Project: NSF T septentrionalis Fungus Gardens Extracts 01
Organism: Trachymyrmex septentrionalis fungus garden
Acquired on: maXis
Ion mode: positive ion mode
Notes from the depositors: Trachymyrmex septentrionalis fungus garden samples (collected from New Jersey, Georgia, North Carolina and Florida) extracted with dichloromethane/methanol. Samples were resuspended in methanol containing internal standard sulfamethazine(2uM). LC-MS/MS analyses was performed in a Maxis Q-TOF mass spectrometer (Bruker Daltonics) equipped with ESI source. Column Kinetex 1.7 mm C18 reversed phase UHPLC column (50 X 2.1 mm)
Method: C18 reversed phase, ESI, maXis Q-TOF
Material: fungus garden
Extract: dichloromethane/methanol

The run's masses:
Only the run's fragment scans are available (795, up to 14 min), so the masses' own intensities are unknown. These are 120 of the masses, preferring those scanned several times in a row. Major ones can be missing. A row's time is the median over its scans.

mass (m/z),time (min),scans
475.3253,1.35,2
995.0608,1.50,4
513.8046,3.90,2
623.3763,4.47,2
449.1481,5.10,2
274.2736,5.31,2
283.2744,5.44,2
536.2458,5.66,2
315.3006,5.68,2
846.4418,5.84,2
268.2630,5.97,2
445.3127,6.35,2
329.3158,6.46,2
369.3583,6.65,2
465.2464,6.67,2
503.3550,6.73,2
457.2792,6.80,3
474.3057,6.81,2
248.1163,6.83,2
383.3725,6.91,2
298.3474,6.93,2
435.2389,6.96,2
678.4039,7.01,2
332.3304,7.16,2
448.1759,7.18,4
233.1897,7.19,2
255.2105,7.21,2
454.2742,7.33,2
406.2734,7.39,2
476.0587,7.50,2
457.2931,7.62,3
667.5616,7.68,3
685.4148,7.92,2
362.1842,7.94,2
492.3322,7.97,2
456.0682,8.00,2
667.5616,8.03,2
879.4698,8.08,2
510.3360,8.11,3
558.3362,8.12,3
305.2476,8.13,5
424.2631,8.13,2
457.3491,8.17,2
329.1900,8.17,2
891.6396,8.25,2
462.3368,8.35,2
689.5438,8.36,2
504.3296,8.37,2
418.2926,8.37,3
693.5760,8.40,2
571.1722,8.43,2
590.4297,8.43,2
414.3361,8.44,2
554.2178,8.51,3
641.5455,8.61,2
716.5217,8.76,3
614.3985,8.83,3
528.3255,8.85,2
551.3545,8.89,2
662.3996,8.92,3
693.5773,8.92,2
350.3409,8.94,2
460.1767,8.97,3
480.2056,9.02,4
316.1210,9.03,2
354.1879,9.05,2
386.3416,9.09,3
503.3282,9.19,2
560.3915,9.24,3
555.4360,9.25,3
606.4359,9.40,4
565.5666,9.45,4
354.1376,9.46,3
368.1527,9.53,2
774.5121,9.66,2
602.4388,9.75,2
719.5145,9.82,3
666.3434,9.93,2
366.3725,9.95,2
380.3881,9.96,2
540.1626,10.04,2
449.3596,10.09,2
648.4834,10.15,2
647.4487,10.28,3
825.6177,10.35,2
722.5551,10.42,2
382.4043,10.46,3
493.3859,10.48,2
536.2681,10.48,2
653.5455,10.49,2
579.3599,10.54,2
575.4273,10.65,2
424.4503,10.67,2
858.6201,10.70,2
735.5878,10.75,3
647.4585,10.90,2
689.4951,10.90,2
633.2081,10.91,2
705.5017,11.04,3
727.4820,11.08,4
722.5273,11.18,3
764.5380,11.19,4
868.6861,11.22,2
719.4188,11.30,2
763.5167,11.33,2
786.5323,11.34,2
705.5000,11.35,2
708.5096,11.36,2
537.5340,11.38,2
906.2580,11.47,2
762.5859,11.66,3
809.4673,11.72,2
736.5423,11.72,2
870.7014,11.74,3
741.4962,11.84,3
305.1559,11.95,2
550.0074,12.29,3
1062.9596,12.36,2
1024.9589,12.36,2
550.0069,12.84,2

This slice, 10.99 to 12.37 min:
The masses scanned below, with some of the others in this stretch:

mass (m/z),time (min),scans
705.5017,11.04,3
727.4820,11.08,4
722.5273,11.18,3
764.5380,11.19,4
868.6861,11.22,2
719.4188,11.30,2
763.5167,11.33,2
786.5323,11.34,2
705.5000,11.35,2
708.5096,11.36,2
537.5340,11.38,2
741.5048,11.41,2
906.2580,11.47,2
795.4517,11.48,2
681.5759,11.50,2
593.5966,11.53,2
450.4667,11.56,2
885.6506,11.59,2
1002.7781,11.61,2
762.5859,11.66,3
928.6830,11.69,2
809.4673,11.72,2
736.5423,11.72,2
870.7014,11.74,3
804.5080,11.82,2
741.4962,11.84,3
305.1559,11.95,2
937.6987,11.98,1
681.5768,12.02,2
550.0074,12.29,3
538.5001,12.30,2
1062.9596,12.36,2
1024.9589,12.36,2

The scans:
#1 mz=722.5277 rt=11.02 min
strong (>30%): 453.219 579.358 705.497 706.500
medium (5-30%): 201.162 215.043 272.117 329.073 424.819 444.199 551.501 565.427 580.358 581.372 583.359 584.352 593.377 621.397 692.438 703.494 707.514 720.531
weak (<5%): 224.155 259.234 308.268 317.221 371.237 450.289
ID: Ion formula probably C45H73NO4P+. This ion alone may not settle the call. (p = 0.54).
Assigned peaks:
272.117 = C13H21O4P+•
371.237 = C27H31O+
453.219 = C27H34O4P+
579.358 = C36H52O4P+
593.377 = C37H54O4P+
705.497 = C45H70O4P+

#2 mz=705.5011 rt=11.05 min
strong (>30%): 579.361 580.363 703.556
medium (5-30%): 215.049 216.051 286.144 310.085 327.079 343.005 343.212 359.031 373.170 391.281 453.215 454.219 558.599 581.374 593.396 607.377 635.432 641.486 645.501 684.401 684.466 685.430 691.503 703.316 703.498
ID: Ion formula probably C45H70O4P+. This scan alone may not settle the call.

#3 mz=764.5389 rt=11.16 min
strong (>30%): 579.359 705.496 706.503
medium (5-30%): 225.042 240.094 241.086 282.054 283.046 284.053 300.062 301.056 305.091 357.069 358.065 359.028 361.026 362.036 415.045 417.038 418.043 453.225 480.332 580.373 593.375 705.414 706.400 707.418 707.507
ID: Ion formula probably C40H79NO10P+. This scan alone may not settle the call. (p = 0.76).
Assigned peaks:
225.042 = C13H7NO3+•
241.086 = C15H13O3+
284.053 = C8H15NO8P+
300.062 = C12H15NO6P+
453.225 = C20H38O9P+
706.503 = C37H73NO9P+

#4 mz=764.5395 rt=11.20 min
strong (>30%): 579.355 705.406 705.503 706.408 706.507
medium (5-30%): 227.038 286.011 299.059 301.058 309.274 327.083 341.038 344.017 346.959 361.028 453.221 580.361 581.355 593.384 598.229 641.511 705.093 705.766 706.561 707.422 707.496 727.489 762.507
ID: Ion formula probably C40H79NO10P+. This scan alone may not settle the call.

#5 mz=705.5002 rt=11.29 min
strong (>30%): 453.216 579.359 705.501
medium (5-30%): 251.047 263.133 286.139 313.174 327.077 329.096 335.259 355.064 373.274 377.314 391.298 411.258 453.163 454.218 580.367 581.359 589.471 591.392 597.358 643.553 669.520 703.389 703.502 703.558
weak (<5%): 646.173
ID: Ion formula probably C45H70O4P+. (p = 0.64).
Candidates for C45H69O4P [M+H]+, with the chance of each:
tris(4-nonylphenyl) phosphate, CCCCCCCCCc1ccc(OP(=O)(Oc2ccc(CCCCCCCCC)cc2)Oc2ccc(CCCCCCCCC)cc2)cc1 9%
tris(2-nonylphenyl) phosphate, CCCCCCCCCc1ccccc1OP(=O)(Oc1ccccc1CCCCCCCCC)Oc1ccccc1CCCCCCCCC 4%
not listed 87%
Assigned peaks:
251.047 = C12H12O4P+
327.077 = C18H16O4P+
579.359 = C36H52O4P+
580.367 = C36H53O4P+•
589.471 = C37H66O3P+
705.501 = C45H70O4P+ precursor

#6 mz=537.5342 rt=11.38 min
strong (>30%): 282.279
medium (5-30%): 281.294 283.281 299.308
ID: [M+H]+ of C34H68N2O2; a weak lead is N-[2-(hexadecanoylamino)ethyl]hexadecanamide, CCCCCCCCCCCCCCCC(=O)NCCNC(=O)CCCCCCCCCCCCCCC or something close to it. (p = 0.68). Class: Fatty Acyls.
Assigned peaks:
281.294 = C18H37N2+
282.279 = C18H36NO+

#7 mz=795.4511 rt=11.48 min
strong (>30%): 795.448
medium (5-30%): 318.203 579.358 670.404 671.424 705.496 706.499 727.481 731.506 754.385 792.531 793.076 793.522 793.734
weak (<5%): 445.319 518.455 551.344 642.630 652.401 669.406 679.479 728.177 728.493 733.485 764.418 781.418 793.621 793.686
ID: Ion formula probably C42H67O14+.

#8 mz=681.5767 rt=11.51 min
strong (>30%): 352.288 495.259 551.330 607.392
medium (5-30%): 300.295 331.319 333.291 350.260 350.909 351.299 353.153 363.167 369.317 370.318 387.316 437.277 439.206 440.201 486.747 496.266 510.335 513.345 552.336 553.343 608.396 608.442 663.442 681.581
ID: Ion formula probably C40H77N2O6+. This scan alone may not settle the call. Some main peaks are unassigned, so the spectrum may be mixed.

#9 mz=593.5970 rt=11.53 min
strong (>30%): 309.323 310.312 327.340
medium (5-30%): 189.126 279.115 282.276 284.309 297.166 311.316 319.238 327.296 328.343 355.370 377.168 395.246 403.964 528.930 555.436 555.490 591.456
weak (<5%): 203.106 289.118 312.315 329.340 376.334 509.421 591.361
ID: Composition C38H77N2O2+; not identified further. This scan alone may not settle the call.

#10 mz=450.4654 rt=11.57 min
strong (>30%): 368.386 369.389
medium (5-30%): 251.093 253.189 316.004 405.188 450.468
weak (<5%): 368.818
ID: Ion formula probably C30H60NO+. This scan alone may not settle the call.

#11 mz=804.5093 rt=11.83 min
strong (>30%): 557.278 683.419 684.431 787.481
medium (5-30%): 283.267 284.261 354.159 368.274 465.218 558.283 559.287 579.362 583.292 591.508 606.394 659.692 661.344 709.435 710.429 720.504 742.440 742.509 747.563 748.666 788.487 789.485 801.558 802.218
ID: Ion formula probably C41H74NO14+. This ion alone may not settle the call. (p = 0.61).
Assigned peaks:
465.218 = C17H37O14+
557.278 = C24H45O14+
661.344 = C32H53O14+
683.419 = C33H63O14+
684.431 = C36H62NO11+
709.435 = C35H65O14+
710.429 = C34H64NO14+
742.509 = C40H72NO11+
787.481 = C41H71O14+
788.487 = C41H72O14+•

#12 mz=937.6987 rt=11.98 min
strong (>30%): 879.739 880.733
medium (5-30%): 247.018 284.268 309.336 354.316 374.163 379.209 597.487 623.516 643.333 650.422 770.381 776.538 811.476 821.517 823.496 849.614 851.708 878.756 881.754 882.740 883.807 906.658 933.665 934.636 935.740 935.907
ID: Ion formula probably C53H98N2O9P+. Some main peaks are unassigned, so the spectrum may be mixed.

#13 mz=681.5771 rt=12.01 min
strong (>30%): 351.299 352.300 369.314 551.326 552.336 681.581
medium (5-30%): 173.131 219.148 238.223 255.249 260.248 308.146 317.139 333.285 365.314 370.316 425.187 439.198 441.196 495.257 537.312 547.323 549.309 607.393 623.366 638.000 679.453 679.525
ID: Composition C40H77N2O6+; not identified further.

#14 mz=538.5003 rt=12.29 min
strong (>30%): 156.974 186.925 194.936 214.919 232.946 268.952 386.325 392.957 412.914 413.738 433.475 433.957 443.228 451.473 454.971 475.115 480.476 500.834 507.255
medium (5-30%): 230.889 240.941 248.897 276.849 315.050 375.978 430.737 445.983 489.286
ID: Likely inorganic or metal-containing ion. (p = 0.65)

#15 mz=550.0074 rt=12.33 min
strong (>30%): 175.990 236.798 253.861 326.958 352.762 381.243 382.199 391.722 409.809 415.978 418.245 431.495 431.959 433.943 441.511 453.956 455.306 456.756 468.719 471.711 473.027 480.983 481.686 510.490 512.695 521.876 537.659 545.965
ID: Likely inorganic or metal-containing ion. (p = 0.65)

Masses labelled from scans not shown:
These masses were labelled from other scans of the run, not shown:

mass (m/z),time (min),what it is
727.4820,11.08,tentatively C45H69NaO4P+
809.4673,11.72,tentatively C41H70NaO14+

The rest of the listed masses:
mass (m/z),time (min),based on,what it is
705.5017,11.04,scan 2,tentatively C45H70O4P+
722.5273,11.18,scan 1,tentatively C45H73NO4P+
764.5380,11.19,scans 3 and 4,tentatively C40H79NO10P+
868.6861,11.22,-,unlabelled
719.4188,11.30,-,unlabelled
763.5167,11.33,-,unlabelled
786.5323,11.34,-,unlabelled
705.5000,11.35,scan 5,tentatively C45H70O4P+
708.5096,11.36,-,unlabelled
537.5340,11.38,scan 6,"tentatively N-[2-(hexadecanoylamino)ethyl]hexadecanamide or an isomer, C34H68N2O2 [M+H]+, usually a lab contaminant"
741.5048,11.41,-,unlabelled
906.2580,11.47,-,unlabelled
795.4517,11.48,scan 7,tentatively C42H67O14+
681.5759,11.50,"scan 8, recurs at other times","tentatively C40H77N2O6+ (the spectrum may be mixed) (perhaps background, or a peak's tail)"
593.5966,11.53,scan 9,probably C38H77N2O2+
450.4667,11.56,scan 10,tentatively C30H60NO+
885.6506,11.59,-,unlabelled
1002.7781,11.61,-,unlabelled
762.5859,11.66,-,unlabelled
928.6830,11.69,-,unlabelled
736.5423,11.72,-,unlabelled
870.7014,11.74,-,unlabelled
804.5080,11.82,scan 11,tentatively C41H74NO14+
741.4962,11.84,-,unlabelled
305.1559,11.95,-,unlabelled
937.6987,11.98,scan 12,tentatively C53H98N2O9P+ (the spectrum may be mixed)
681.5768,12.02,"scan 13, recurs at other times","probably C40H77N2O6+ (perhaps background, or a peak's tail)"
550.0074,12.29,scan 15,probably an inorganic or metal-containing ion
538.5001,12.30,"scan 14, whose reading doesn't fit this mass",unlabelled
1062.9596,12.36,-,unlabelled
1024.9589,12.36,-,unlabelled